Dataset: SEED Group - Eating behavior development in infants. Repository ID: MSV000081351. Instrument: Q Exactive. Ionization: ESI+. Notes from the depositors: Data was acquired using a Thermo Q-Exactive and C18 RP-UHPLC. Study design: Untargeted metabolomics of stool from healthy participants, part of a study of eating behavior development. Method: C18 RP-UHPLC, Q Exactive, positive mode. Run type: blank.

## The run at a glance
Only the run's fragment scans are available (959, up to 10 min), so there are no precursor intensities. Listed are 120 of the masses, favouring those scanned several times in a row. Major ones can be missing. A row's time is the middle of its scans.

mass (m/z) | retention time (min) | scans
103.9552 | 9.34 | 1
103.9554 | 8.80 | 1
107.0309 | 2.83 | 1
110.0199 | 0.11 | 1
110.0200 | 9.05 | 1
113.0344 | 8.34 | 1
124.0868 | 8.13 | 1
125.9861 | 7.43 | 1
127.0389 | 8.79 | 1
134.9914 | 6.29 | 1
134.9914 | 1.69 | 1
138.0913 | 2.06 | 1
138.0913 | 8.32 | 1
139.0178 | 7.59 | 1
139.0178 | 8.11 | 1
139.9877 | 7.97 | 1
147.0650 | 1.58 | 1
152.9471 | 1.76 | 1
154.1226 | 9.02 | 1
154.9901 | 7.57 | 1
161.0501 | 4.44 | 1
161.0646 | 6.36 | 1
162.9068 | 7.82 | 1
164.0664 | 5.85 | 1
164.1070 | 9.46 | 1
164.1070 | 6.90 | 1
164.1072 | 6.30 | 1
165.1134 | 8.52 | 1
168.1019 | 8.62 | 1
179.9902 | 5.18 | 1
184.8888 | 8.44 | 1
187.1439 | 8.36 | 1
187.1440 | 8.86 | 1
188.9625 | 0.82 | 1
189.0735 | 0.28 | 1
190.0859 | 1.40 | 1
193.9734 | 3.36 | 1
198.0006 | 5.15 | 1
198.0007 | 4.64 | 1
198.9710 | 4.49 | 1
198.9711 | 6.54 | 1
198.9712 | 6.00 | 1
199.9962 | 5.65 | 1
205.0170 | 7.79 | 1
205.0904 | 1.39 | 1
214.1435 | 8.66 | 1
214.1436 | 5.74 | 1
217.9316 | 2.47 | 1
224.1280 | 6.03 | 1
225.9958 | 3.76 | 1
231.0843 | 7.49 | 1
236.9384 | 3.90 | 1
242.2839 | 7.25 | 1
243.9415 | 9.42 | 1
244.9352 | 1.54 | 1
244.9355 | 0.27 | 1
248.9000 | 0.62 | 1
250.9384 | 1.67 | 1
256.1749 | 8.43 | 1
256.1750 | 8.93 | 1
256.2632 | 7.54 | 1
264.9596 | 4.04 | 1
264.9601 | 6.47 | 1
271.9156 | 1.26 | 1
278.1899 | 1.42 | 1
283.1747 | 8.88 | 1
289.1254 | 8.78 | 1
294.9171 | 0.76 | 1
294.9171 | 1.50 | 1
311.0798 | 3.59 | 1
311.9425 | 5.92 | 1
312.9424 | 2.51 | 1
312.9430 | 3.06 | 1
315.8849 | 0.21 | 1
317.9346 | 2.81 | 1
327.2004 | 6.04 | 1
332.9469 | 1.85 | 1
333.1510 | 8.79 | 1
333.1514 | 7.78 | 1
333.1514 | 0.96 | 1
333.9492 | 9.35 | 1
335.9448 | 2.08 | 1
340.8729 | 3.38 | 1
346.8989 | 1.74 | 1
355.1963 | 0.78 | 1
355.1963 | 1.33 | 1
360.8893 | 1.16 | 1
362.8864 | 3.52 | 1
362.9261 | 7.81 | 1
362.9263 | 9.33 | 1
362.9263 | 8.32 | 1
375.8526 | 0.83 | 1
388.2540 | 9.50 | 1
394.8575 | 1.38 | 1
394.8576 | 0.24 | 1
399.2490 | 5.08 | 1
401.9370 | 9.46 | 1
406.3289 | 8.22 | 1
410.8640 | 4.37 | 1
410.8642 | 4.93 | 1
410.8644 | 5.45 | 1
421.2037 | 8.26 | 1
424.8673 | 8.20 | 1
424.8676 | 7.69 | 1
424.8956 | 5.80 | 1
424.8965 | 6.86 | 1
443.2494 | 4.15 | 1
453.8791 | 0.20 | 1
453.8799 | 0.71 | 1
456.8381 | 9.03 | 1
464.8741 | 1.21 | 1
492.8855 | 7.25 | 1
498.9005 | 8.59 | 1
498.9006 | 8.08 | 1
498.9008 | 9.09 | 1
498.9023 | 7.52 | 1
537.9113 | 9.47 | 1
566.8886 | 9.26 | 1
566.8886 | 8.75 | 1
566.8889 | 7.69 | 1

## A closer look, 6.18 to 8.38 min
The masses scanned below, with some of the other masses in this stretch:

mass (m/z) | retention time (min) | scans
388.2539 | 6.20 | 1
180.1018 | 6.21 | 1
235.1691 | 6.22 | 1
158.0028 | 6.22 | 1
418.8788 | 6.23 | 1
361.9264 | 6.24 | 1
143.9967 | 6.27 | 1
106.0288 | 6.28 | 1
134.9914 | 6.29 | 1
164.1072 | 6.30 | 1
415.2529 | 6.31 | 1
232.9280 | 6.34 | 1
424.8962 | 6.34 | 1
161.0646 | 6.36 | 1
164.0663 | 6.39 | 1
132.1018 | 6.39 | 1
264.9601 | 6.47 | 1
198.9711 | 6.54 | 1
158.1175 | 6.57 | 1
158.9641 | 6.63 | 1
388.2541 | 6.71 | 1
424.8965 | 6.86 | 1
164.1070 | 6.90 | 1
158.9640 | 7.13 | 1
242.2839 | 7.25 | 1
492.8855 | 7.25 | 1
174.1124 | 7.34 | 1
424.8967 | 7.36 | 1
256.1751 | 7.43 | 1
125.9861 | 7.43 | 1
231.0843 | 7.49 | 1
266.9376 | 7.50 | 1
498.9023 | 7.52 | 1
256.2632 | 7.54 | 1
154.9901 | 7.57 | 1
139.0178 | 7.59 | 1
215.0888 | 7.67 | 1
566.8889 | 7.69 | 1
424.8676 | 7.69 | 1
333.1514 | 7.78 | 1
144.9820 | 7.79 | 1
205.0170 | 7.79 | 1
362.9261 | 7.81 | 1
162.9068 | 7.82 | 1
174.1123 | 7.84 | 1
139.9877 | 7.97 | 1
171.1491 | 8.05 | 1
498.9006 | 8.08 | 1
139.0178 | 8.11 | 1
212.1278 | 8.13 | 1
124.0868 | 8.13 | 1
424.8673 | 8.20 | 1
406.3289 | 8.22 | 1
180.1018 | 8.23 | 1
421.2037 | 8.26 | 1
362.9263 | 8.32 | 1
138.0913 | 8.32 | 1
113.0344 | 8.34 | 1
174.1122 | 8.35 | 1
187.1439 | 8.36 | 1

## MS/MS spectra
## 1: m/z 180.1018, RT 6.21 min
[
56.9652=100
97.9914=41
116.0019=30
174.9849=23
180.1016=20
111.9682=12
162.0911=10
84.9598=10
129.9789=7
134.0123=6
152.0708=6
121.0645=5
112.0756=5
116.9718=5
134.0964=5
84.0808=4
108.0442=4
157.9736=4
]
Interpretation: C10H14NO2+; most likely C10H13NO2 as [M+H]+. No structure assigned. Some main peaks are unassigned, so the spectrum may be mixed.

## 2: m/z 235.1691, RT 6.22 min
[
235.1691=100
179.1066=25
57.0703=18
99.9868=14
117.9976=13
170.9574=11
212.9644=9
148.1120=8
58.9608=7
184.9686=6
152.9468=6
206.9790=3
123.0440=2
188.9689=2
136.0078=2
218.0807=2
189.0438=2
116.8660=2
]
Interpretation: Ion formula C15H23O2+; adduct and structure open.

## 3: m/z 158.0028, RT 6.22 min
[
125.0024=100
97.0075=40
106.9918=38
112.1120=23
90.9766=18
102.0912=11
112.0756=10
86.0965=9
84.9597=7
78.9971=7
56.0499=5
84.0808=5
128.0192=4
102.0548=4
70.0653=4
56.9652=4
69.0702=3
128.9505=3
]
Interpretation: Unknown.

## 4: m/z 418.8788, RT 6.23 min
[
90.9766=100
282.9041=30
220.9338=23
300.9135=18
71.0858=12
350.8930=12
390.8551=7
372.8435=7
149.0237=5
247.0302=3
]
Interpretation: Reads as inorganic or metal-containing ion. (p = 0.80)

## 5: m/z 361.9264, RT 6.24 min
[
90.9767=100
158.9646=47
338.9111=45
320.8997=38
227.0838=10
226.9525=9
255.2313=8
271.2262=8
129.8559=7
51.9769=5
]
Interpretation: Reads as inorganic or metal-containing ion. (p = 0.80)

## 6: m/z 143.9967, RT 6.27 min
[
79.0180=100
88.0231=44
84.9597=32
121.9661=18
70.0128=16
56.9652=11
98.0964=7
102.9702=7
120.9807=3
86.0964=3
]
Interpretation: Reads as inorganic or metal-containing ion. A better scan would help confirm this. (p = 0.78)

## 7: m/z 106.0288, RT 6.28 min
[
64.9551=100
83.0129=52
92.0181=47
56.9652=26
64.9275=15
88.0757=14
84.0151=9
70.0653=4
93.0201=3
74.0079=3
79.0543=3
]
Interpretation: Not annotated.

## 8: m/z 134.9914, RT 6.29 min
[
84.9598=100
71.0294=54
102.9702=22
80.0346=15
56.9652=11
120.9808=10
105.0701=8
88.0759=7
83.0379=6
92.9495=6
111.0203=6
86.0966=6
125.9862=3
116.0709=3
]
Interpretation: Reads as inorganic or metal-containing ion. A better scan would help confirm this. (p = 0.78)

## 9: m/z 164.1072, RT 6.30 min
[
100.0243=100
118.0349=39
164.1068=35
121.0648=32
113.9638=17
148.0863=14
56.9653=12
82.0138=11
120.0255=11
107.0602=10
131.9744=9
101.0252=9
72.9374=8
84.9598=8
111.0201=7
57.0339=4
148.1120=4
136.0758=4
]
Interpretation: Best ion formula, uncertain: C10H14NO+. A better scan would help confirm this. Some main peaks are unassigned, so the spectrum may be mixed.

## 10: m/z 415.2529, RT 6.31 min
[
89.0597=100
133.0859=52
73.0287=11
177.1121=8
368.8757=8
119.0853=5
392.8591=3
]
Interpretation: Tentatively Nonaethylene glycol, OCCOCCOCCOCCOCCOCCOCCOCCOCCO (C18H38O10, [M+H]+). (p = 0.60). Class: Organooxygen compounds.
Candidates for C18H38O10 [M+H]+, with the chance of each:
  Nonaethylene glycol, OCCOCCOCCOCCOCCOCCOCCOCCOCCO, p=0.60
  none of these, p=0.40

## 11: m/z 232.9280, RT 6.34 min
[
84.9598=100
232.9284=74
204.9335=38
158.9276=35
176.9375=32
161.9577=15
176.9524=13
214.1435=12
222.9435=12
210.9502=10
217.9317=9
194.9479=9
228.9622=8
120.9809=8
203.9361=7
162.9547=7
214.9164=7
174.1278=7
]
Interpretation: Reads as inorganic or metal-containing ion. (p = 0.80)

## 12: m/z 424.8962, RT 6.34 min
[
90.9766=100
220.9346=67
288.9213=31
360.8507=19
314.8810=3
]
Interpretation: Reads as inorganic or metal-containing ion. A better scan would help confirm this. (p = 0.78)

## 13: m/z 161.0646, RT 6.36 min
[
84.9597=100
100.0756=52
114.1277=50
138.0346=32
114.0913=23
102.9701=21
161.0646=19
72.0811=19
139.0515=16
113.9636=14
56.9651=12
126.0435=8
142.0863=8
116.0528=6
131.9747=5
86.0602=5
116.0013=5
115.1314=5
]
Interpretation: Not annotated.

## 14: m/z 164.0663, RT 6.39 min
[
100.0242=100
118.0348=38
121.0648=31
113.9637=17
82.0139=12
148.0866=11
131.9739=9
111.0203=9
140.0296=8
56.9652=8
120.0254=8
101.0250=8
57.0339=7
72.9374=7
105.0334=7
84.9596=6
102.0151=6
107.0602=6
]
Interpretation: Unassigned.

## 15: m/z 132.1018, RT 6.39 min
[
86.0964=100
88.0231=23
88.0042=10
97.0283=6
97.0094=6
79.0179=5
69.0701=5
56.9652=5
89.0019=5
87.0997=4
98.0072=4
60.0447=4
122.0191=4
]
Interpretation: Fragments: 86.0964 C5H12N+, 69.0701 C5H9+. Tentatively Leucine, CC(C)CC(N)C(=O)O or a related isomer (C6H13NO2, [M+H]+). (p = 0.50)

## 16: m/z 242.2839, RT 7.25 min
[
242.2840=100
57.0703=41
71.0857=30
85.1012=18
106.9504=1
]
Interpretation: Peaks explained: 85.1012 C6H13+, 71.0857 C5H11+, 57.0703 C4H9+. Ion formula C16H36N+; adduct and structure open. (p = 1.00)

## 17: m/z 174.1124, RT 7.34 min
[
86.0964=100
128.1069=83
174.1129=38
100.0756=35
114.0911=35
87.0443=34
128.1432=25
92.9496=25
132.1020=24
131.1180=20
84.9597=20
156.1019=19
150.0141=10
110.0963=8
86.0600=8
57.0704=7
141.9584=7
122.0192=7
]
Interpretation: C8H16NO3+; most likely C8H15NO3 as [M+H]+. No structure assigned. (p = 0.98).
Candidates for C8H15NO3 [M+H]+, with the chance of each:
  N-acetyl-l-leucine, CC(=O)NC(CC(C)C)C(=O)O, p=0.21
  N-Acetyl-allo-isoleucine, CCC(C)C(NC(C)=O)C(=O)O, p=0.04
  none of these, p=0.75

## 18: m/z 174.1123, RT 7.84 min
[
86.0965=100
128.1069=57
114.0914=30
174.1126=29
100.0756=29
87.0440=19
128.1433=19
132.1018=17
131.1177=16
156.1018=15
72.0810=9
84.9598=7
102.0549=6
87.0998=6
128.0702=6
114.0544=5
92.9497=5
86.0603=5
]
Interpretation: Level 3: related to the [M+H]+ ion of 3-hydroxypentanoyl valine, CCC(O)CC(=O)NC(C(=O)O)C(C)C, with -C2H4O (-44.0262 Da). 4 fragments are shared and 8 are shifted. That gives C8H15NO3 ([M+H]+). The formula is firmer than the structure.

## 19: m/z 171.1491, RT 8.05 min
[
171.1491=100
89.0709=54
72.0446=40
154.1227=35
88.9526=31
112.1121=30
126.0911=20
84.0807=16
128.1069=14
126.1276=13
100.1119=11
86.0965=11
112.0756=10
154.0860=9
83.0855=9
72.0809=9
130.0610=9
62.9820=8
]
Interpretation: C9H19N2O+; most likely C9H18N2O as [M+H]+. No structure assigned. (p = 0.83)

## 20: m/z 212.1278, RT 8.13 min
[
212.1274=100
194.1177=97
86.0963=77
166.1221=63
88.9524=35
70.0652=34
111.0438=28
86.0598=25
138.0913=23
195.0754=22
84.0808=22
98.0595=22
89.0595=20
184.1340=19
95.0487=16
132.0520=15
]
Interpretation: Ion formula C11H18NO3+; adduct and structure open. (p = 1.00)

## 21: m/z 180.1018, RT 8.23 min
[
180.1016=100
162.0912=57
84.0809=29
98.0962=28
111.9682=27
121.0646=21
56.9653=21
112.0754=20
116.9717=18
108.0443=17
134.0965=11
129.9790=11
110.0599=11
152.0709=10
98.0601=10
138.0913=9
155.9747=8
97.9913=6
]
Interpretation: C10H14NO2+; most likely C10H13NO2 as [M+H]+. No structure assigned. (p = 0.78)

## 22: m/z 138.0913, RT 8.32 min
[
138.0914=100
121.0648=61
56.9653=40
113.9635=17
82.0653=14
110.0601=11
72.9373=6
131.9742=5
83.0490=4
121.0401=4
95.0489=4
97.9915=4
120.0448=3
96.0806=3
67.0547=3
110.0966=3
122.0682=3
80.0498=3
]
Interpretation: Assigned ions: 121.0648 C8H9O+, 110.0601 C6H8NO+, 83.0490 C5H7O+, 82.0653 C5H8N+. Ion formula C8H12NO+; adduct and structure open. (p = 1.00).
Candidates for C8H11NO [M+H]+, with the chance of each:
  Tyramine, NCCc1ccc(O)cc1, p=0.10
  4-(1-Aminoethyl)phenol, CC(N)c1ccc(O)cc1, p=0.08
  4-Methoxybenzylamine, COc1ccc(CN)cc1, p=0.03
  none of these, p=0.79

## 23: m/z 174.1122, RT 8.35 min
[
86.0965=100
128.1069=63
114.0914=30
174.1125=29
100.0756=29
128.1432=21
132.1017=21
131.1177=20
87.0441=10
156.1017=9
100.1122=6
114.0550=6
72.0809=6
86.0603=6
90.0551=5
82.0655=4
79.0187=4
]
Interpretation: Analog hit: 3-hydroxypentanoyl valine | CCC(O)CC(=O)NC(C(=O)O)C(C)C | [M+H]+ | delta -44.0262 | -C2H4O. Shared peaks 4, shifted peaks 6. So [M+H]+ of C8H15NO3. The formula is firmer than the structure.

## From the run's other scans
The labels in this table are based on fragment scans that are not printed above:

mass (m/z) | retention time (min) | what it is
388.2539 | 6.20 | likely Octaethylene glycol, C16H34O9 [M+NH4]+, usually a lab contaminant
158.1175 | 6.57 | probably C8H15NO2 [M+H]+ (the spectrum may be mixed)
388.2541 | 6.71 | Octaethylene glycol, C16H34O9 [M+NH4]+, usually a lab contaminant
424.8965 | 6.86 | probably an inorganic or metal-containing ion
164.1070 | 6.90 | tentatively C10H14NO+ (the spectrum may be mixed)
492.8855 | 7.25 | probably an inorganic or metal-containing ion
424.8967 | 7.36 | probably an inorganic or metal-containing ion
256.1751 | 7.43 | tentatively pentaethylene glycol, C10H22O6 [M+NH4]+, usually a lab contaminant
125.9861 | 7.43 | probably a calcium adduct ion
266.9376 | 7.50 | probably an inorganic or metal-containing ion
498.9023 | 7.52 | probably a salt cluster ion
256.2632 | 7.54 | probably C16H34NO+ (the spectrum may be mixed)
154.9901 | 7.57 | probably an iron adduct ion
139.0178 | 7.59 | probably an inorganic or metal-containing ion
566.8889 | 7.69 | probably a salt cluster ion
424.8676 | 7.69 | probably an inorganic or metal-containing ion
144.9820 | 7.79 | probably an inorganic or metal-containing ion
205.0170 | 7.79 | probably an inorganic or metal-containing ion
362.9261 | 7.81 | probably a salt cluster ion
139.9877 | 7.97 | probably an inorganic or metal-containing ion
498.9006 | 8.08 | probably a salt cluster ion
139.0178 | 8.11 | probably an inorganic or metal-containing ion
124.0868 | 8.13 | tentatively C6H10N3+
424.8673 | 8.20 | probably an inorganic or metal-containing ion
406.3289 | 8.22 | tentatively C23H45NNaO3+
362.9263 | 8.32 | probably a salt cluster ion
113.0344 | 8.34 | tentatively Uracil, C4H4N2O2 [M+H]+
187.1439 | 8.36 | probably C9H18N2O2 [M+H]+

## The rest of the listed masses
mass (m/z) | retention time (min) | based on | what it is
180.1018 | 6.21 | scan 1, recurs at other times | probably C10H13NO2 [M+H]+ (the spectrum may be mixed) (perhaps background, or a peak's tail)
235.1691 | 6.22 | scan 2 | probably C15H23O2+
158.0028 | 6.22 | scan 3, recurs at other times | not assigned (perhaps background, or a peak's tail)
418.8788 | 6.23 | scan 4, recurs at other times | probably an inorganic or metal-containing ion (perhaps background, or a peak's tail)
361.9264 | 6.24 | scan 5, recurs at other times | probably an inorganic or metal-containing ion (perhaps background, or a peak's tail)
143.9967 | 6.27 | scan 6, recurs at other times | probably an inorganic or metal-containing ion (perhaps background, or a peak's tail)
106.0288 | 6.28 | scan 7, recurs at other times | not assigned (perhaps background, or a peak's tail)
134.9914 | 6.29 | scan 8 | probably an inorganic or metal-containing ion
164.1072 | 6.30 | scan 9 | tentatively C10H14NO+ (the spectrum may be mixed)
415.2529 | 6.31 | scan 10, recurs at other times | tentatively Nonaethylene glycol, C18H38O10 [M+H]+, usually a lab contaminant (perhaps background, or a peak's tail)
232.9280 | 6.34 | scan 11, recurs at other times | probably an inorganic or metal-containing ion (perhaps background, or a peak's tail)
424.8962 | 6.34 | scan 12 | probably an inorganic or metal-containing ion
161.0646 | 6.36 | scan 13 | not assigned
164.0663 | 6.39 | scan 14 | not assigned
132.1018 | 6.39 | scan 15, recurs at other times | tentatively Leucine or an isomer, C6H13NO2 [M+H]+ (perhaps background, or a peak's tail)
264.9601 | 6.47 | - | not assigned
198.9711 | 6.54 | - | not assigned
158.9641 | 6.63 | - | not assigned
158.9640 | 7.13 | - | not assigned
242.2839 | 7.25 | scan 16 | C16H36N+
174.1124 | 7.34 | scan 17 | probably C8H15NO3 [M+H]+
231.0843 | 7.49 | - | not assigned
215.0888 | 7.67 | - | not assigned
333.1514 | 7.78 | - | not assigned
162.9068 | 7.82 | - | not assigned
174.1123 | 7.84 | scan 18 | probably C8H15NO3 [M+H]+
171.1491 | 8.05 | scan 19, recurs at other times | probably C9H18N2O [M+H]+ (perhaps background, or a peak's tail)
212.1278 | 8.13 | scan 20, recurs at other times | C11H18NO3+ (perhaps background, or a peak's tail)
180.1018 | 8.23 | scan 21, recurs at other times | probably C10H13NO2 [M+H]+ (perhaps background, or a peak's tail)
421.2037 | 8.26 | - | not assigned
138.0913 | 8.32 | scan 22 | C8H12NO+
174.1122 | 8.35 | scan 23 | probably C8H15NO3 [M+H]+